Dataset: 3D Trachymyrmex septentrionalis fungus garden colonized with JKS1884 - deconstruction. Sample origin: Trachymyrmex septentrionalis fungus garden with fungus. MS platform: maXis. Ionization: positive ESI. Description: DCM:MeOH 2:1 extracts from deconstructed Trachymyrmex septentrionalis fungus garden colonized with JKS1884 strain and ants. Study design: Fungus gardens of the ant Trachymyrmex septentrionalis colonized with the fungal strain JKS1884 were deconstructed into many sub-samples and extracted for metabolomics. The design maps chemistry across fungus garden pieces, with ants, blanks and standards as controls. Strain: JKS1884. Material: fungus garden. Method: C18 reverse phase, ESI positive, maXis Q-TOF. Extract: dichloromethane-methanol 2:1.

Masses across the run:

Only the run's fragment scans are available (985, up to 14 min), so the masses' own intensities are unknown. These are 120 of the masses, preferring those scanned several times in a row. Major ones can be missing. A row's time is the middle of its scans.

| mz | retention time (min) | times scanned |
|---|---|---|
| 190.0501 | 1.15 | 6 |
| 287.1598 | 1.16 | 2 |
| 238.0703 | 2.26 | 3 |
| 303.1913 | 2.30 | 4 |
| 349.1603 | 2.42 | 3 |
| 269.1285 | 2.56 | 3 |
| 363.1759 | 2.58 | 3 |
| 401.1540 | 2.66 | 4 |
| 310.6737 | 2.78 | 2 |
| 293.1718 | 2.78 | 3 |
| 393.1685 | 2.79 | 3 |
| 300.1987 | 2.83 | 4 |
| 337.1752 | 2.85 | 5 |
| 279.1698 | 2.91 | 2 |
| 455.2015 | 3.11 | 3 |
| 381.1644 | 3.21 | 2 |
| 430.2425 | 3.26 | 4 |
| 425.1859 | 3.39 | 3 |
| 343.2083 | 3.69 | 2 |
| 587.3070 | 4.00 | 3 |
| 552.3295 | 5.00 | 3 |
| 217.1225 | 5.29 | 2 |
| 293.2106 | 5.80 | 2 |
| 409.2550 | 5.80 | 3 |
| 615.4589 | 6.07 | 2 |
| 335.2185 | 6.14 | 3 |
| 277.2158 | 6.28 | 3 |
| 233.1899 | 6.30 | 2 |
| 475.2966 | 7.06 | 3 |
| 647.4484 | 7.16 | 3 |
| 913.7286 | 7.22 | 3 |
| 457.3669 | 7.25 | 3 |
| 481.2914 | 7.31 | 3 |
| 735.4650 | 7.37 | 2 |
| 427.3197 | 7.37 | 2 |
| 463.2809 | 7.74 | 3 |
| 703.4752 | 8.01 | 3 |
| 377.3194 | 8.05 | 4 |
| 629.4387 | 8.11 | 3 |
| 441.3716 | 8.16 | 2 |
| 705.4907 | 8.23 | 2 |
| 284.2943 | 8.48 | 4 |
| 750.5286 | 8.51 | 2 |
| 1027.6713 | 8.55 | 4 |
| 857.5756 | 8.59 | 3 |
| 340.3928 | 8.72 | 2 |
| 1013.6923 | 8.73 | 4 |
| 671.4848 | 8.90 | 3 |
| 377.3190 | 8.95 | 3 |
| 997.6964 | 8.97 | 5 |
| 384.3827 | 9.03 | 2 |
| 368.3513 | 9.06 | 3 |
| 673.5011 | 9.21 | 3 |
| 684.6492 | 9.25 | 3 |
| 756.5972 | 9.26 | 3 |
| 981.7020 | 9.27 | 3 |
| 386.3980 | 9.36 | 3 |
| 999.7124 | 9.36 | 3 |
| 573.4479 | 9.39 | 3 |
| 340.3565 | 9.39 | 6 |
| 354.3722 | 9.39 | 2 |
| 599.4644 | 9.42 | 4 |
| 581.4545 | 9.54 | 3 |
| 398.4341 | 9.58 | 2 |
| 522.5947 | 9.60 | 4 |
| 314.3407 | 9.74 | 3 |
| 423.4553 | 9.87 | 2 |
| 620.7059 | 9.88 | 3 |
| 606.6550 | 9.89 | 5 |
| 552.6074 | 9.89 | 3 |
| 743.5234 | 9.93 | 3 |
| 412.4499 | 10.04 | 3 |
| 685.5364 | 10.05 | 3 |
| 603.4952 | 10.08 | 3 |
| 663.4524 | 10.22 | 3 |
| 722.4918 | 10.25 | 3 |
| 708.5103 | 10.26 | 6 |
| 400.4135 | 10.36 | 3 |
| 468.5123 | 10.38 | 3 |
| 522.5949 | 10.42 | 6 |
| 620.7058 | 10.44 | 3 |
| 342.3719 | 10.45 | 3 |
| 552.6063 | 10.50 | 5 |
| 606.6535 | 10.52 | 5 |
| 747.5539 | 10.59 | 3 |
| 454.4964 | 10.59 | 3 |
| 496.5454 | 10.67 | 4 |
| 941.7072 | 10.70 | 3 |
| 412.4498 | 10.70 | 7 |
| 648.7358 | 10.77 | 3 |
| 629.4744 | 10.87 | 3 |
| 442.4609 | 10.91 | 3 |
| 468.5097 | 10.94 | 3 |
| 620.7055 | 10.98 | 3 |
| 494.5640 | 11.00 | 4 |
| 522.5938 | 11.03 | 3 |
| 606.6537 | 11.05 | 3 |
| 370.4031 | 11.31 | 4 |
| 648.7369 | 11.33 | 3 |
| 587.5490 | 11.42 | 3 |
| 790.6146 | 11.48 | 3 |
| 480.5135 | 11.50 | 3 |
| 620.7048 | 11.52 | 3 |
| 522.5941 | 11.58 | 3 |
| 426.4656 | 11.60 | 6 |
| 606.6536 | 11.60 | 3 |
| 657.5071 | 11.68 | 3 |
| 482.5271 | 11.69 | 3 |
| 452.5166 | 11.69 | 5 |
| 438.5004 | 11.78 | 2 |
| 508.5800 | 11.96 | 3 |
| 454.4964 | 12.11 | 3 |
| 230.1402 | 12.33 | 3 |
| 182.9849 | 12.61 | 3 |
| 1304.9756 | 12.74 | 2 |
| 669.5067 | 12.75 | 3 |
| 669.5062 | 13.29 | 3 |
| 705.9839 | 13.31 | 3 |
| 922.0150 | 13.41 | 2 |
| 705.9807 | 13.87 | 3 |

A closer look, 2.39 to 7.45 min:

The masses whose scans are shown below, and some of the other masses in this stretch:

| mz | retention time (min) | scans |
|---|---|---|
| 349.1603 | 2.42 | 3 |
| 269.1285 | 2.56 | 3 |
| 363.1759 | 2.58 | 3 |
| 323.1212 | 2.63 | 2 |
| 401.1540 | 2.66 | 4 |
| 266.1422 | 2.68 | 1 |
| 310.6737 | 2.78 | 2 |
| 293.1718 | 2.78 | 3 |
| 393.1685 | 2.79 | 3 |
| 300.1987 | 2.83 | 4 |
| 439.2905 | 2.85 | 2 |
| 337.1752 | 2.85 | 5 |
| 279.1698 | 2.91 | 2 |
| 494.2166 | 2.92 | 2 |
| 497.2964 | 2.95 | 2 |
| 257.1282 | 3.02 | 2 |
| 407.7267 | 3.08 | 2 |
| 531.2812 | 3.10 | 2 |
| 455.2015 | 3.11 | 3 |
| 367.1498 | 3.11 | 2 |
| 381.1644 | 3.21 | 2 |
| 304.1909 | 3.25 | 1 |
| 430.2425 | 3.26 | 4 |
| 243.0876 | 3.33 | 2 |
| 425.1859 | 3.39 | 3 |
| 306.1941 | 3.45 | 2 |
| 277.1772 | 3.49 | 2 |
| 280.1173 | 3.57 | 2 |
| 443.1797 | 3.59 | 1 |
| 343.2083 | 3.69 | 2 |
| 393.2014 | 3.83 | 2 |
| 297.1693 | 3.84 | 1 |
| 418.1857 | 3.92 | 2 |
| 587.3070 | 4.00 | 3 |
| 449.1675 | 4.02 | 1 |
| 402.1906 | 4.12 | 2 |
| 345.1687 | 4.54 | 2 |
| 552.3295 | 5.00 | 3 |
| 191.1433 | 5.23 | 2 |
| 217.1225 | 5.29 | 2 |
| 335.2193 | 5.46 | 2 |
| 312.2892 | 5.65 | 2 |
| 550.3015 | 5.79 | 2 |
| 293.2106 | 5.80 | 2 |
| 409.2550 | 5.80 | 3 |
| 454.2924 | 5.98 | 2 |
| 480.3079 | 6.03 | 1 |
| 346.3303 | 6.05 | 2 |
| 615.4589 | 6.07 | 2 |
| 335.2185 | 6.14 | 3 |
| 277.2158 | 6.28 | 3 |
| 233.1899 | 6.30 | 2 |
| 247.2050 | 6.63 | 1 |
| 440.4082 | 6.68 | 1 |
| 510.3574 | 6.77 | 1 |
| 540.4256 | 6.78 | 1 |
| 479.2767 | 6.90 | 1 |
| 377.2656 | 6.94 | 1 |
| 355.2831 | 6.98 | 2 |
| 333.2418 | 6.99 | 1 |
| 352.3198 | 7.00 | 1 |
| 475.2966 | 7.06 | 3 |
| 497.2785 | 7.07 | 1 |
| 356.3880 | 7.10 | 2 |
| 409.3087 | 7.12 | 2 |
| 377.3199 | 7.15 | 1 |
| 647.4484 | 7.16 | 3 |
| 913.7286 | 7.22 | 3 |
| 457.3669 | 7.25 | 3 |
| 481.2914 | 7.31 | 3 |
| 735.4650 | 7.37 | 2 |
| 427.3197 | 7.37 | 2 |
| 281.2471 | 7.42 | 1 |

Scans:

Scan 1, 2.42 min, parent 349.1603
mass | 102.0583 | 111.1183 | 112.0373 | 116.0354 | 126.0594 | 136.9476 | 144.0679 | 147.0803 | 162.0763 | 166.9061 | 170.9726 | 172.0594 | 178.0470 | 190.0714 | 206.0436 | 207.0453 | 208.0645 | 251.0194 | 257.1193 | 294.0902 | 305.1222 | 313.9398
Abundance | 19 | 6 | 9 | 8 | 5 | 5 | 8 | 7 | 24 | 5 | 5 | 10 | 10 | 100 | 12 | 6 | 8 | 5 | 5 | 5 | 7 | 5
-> By mass alone: 116.0354 C4H6NO3+, 111.1183 C8H15+.

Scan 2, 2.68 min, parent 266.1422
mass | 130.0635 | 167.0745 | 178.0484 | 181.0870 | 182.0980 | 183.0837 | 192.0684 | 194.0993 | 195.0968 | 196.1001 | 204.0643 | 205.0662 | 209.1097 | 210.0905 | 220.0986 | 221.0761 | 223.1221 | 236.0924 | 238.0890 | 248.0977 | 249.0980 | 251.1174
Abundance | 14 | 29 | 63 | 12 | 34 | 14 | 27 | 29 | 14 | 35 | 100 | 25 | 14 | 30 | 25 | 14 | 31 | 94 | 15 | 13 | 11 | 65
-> Unassigned.

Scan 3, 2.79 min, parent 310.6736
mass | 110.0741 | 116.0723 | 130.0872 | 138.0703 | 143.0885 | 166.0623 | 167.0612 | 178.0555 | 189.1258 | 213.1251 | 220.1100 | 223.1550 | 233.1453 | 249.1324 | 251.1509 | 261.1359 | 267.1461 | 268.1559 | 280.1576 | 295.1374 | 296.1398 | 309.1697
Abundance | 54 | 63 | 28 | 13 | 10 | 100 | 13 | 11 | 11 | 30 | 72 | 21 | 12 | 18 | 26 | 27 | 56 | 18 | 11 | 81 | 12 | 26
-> Unassigned.

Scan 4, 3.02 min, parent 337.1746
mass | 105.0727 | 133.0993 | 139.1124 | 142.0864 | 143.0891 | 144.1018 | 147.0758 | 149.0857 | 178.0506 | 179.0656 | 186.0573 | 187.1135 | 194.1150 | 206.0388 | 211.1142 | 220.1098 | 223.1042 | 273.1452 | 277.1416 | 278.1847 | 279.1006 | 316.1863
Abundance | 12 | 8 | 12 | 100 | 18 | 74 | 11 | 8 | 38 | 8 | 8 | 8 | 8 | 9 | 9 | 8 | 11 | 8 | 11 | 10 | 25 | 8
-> Ion C17H25N2O5+, likely [M+H]+ of C17H24N2O5; structure open. This scan alone may not settle the call.
Peak assignments: m/z 273.1452 C12H21N2O5+ loss of C5H4; m/z 187.1135 C13H15O+ loss of C4H10N2O4; m/z 178.0506 C9H8NO3+ loss of C8H17NO2; m/z 144.1018 C7H14NO2+ loss of C10H11NO3; m/z 142.0864 C7H12NO2+ loss of C10H13NO3; m/z 139.1124 C9H15O+ loss of C8H10N2O4

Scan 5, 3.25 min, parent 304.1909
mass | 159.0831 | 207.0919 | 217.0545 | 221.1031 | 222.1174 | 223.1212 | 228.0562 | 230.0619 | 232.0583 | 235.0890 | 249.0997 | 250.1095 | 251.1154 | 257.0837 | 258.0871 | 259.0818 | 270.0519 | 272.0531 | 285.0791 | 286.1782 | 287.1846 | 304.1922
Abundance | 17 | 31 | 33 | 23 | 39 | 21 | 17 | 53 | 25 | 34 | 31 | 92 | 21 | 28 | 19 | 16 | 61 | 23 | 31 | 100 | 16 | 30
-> Tentative composition C18H26NO3+. This scan alone may not settle the call. Some main peaks are unassigned, so the spectrum may be mixed.

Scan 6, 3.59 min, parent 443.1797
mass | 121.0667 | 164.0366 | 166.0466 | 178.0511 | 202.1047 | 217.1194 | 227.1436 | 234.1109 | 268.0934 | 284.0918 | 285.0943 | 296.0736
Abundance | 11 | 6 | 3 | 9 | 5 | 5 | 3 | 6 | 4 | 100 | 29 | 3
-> Tentative composition C23H27N2O7+. This scan alone may not settle the call.
Peak assignments: m/z 284.0918 C16H14NO4+ loss of C7H13NO3; m/z 217.1194 C9H17N2O4+; m/z 178.0511 C9H8NO3+

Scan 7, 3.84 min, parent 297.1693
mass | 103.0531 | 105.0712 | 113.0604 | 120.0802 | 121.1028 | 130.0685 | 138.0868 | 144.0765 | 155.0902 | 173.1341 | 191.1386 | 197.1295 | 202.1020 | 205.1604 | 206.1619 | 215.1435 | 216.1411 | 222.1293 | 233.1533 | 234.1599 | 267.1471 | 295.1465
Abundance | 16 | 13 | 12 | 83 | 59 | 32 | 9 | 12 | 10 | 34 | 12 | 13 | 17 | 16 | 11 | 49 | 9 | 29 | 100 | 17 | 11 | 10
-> By mass alone: 173.1341 C13H17+, 113.0604 C6H9O2+, 105.0712 C8H9+.

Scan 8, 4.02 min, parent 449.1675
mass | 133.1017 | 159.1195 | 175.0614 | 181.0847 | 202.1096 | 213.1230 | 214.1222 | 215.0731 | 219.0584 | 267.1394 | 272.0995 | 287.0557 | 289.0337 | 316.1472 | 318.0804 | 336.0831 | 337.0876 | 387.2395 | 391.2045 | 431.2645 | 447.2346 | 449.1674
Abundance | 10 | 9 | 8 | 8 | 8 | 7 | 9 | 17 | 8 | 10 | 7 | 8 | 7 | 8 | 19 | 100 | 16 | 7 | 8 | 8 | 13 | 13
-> By mass alone: 133.1017 C10H13+.

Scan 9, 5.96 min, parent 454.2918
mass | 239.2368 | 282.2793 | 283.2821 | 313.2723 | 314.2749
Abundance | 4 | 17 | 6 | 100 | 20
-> Tentatively the lipid LPE 16:0 (C21H44NO7P, [M+H]+).

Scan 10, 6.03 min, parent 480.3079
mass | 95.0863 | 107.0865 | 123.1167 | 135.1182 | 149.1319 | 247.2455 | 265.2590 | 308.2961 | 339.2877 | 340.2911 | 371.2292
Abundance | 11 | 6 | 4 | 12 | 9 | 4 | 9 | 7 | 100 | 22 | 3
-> The ion is C23H47NO7P+. This scan alone may not settle the call.

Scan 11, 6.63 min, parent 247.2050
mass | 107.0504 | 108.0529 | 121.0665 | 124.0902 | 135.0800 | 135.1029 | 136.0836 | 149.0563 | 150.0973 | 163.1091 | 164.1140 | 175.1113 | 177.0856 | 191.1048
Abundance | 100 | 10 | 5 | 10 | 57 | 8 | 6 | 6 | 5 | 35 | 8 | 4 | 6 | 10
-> By mass alone: 107.0504 C7H7O+.

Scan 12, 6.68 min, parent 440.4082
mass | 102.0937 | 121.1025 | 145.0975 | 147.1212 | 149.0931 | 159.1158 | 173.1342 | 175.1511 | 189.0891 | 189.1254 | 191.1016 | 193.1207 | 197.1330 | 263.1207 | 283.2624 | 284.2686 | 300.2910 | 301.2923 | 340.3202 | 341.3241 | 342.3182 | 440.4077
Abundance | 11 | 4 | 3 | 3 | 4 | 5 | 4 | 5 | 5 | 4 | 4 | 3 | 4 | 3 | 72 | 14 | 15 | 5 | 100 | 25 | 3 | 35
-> The ion is C27H54NO3+. This scan alone may not settle the call.

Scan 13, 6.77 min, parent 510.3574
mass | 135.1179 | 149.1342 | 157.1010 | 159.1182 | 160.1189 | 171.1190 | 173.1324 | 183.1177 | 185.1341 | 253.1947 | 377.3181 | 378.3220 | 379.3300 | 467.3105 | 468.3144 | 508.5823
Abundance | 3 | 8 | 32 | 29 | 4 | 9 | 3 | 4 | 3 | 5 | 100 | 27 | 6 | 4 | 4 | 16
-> Tentative composition C32H48NO4+. This scan alone may not settle the call.

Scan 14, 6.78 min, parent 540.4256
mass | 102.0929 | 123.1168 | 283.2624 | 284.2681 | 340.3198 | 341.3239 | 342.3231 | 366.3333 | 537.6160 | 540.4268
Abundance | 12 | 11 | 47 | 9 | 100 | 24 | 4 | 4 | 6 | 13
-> Tentative composition C31H58NO6+. This scan alone may not settle the call.

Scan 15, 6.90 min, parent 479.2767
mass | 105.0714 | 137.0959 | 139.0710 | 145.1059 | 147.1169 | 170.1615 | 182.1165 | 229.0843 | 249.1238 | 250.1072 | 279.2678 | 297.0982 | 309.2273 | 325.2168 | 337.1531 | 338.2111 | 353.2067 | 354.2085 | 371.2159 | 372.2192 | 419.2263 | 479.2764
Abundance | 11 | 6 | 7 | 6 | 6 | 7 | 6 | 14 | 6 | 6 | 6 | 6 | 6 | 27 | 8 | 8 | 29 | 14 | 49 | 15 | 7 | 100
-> By mass alone: 147.1169 C11H15+.

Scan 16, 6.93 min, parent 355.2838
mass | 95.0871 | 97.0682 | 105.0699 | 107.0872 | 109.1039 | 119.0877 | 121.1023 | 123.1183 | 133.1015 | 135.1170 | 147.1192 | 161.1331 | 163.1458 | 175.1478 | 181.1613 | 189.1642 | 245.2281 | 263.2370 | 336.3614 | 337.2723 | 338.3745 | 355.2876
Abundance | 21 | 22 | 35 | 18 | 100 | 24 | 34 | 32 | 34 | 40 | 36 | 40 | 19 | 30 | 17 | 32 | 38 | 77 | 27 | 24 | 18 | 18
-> Tentative composition C21H39O4+. This ion alone may not settle the call.

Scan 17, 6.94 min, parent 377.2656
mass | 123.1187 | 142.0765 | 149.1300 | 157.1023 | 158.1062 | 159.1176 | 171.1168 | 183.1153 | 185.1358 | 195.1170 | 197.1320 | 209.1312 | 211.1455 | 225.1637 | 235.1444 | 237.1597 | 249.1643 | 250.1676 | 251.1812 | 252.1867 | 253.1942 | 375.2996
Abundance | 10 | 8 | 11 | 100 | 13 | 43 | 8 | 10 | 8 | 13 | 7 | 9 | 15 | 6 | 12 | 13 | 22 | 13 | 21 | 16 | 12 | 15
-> The ion is C21H38NaO4+. This ion alone may not settle the call.

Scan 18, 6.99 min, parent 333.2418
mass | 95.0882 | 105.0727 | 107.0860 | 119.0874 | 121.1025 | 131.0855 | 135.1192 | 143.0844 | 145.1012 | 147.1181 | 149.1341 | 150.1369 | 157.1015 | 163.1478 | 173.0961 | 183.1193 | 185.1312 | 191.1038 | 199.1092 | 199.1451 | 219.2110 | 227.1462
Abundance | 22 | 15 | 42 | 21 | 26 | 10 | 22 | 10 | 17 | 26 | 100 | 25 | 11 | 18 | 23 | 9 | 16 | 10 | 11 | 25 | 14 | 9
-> Ion C21H33O3+, likely [M+H]+ of C21H32O3; structure open. This scan alone may not settle the call.
Peak assignments: m/z 219.2110 C16H27+ loss of C5H6O3; m/z 173.0961 C12H13O+ loss of C9H20O2; m/z 157.1015 C12H13+ loss of C9H20O3; m/z 149.1341 C11H17+ loss of C10H16O3; m/z 147.1181 C11H15+ loss of C10H18O3; m/z 145.1012 C11H13+ loss of C10H20O3; m/z 131.0855 C10H11+; m/z 121.1025 C9H13+; m/z 107.0860 C8H11+
Candidates for C21H32O3 [M+H]+, with the chance of each: Demethylincisterol A3, CC(C)C(C)C=CC(C)C1CCC2C3=CC(=O)OC3(O)CCC21C: 22%; Camphosterol A, CC(C=CC(C)C1CCC2C3=CC(=O)OC3CCC21C)C(C)CO: 4%; other: 74%

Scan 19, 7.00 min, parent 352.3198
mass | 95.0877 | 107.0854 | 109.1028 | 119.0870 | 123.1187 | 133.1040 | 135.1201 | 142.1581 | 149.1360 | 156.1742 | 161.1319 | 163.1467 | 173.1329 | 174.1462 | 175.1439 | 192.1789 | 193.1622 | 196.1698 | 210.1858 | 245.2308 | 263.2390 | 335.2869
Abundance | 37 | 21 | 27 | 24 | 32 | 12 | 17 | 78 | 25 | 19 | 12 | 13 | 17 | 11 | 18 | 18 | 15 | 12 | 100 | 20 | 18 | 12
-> Tentative composition C22H42NO2+. This scan alone may not settle the call.

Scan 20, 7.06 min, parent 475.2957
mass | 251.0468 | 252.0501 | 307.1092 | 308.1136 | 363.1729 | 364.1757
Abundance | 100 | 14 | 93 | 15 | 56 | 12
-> Ion C28H44O4P+, likely [M+H]+ of C28H43O4P; structure open. Likely class: Organic phosphoric acids and derivatives.
Peak assignments: m/z 363.1729 C20H28O4P+ loss of C8H16; m/z 307.1092 C16H20O4P+ loss of C12H24; m/z 251.0468 C12H12O4P+

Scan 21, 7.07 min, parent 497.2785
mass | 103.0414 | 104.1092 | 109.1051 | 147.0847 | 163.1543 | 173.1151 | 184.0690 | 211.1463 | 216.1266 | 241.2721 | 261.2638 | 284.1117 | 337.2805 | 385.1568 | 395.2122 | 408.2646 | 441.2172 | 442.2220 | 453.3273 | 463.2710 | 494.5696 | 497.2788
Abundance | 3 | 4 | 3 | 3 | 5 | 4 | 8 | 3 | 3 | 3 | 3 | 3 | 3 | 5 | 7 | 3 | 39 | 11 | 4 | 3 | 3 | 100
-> Appears at about the same time as scan 20, and the two masses fit one molecule, C28H43O4P, as [M+H]+ there and [M+Na]+ here. That would make the ion C28H43NaO4P+.
Peak assignments: m/z 497.2788 C28H43NaO4P+ precursor; m/z 441.2172 C24H35NaO4P+ loss of C4H8; m/z 385.1568 C20H27NaO4P+ loss of C8H16

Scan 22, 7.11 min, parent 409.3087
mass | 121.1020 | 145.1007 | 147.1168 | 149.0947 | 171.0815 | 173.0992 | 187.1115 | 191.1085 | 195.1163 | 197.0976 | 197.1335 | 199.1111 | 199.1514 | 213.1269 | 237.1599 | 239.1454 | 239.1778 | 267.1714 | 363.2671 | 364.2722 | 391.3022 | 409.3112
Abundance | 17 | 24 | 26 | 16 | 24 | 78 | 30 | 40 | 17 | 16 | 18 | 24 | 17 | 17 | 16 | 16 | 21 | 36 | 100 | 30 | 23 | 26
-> Tentative composition C28H41O2+. This scan alone may not settle the call.

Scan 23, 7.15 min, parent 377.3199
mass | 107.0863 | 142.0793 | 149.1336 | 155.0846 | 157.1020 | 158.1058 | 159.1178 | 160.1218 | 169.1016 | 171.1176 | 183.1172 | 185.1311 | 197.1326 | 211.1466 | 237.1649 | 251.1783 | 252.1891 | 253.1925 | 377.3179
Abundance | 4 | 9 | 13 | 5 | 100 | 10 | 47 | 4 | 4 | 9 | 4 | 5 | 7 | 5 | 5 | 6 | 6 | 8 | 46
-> Tentative composition C28H41+.
Peak assignments: m/z 377.3179 C28H41+ precursor; m/z 237.1649 C18H21+ loss of C10H20; m/z 197.1326 C15H17+ loss of C13H24; m/z 183.1172 C14H15+ loss of C14H26; m/z 171.1176 C13H15+; m/z 159.1178 C12H15+; m/z 157.1020 C12H13+; m/z 149.1336 C11H17+

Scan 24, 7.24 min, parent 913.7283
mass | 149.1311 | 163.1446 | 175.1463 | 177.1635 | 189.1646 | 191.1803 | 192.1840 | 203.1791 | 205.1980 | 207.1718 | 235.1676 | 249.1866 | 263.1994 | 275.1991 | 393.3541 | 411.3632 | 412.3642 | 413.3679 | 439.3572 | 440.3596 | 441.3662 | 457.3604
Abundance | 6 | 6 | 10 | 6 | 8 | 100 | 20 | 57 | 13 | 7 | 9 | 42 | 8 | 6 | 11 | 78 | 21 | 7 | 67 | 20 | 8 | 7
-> Tentative composition C60H97O6+. This ion alone may not settle the call.
Peak assignments: m/z 439.3572 C30H47O2+; m/z 411.3632 C29H47O+; m/z 393.3541 C29H45+; m/z 249.1866 C16H25O2+; m/z 191.1803 C14H23+; m/z 189.1646 C14H21+

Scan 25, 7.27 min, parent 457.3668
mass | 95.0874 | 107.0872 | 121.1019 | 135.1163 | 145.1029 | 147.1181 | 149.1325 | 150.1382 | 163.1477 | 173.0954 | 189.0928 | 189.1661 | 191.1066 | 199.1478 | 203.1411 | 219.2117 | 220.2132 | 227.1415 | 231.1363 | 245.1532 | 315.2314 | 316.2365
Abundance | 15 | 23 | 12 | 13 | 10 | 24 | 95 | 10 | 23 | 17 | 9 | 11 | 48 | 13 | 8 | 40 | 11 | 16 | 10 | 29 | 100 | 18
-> The ion is C30H49O3+.

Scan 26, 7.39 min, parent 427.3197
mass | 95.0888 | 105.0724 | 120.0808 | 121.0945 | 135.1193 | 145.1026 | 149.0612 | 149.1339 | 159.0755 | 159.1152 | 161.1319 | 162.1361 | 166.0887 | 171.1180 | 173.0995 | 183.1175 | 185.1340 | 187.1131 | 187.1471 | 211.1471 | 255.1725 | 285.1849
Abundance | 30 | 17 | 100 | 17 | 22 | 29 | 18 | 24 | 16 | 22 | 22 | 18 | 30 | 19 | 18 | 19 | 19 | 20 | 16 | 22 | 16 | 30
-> By mass alone: 171.1180 C13H15+, 149.1339 C11H17+, 145.1026 C11H13+, 120.0808 C8H10N+.

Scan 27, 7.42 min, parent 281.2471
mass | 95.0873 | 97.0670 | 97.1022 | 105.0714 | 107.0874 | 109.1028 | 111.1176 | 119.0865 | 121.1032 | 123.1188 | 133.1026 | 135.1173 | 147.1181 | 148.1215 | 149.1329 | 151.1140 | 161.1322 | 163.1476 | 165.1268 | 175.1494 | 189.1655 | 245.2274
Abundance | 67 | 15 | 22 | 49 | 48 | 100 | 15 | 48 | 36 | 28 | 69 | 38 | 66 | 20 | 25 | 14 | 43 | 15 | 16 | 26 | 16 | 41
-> The ion is C18H33O2+. This scan alone may not settle the call.

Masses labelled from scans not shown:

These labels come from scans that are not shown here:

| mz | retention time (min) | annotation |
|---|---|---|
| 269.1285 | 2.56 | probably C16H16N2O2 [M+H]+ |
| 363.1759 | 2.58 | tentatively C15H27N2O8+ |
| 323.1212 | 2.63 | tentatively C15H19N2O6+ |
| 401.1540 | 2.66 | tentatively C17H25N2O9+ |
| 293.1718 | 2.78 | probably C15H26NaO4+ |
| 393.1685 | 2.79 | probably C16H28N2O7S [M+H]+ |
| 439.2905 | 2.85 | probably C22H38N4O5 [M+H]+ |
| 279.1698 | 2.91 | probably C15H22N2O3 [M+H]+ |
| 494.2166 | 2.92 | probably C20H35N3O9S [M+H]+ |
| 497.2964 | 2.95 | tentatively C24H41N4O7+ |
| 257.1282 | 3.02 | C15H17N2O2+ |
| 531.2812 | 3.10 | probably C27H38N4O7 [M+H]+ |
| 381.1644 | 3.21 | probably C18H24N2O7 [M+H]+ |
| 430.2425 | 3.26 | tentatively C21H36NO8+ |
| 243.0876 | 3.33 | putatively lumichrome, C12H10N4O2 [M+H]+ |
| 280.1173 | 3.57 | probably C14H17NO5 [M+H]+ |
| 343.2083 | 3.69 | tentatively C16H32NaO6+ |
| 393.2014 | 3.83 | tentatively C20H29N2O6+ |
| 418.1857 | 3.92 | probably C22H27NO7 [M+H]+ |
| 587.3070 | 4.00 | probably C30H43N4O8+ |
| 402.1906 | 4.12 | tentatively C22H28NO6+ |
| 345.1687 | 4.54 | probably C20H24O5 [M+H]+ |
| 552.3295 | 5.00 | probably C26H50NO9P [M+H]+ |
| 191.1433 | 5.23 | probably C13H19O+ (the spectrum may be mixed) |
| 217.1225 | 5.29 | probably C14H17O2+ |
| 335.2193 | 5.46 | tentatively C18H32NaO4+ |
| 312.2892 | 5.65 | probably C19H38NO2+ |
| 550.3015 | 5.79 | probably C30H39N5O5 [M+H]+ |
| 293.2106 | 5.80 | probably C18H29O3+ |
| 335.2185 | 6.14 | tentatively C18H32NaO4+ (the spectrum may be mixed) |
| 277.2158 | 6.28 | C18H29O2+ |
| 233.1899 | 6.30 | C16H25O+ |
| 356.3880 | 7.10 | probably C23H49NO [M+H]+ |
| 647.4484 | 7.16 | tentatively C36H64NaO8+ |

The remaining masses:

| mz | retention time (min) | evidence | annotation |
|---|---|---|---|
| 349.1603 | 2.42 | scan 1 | unknown |
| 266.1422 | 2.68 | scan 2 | unknown |
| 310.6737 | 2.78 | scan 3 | unknown |
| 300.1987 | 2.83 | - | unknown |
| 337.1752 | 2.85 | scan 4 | probably C17H24N2O5 [M+H]+ |
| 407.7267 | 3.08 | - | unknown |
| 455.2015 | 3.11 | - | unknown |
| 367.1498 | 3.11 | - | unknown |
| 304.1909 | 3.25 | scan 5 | tentatively C18H26NO3+ (the spectrum may be mixed) |
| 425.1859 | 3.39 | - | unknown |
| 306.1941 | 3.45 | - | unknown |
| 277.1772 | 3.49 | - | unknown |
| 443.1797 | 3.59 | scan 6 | tentatively C23H27N2O7+ |
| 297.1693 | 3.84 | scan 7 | unknown |
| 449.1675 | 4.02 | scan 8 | unknown |
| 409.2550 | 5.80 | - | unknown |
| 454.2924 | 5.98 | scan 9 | tentatively LPE 16:0, C21H44NO7P [M+H]+ |
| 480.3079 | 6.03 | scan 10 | probably C23H47NO7P+ |
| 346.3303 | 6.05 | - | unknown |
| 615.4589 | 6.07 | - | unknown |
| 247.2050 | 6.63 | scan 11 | unknown |
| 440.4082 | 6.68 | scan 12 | probably C27H54NO3+ |
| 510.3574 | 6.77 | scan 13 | tentatively C32H48NO4+ |
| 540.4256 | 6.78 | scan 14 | tentatively C31H58NO6+ |
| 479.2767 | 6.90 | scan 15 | unknown |
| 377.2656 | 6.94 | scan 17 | probably C21H38NaO4+ |
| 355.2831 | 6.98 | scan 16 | tentatively C21H39O4+ |
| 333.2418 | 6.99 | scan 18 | probably C21H32O3 [M+H]+ |
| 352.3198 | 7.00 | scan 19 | tentatively C22H42NO2+ |
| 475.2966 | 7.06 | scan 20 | probably C28H43O4P [M+H]+ |
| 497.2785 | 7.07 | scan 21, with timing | probably [M+Na]+ of the molecule that gives 475.2966 (C28H43O4P) |
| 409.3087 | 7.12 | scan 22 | tentatively C28H41O2+ |
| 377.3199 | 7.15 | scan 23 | tentatively C28H41+ |
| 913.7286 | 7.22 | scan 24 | tentatively C60H97O6+ |
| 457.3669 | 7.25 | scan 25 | probably C30H49O3+ |
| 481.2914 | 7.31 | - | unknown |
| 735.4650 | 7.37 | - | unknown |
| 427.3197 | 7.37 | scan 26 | unknown |
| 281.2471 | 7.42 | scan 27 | probably C18H33O2+ |

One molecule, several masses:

- At 7.06 min, 2 masses probably come from one molecule, C28H43O4P: 475.2966 [M+H]+ and 497.2785 [M+Na]+.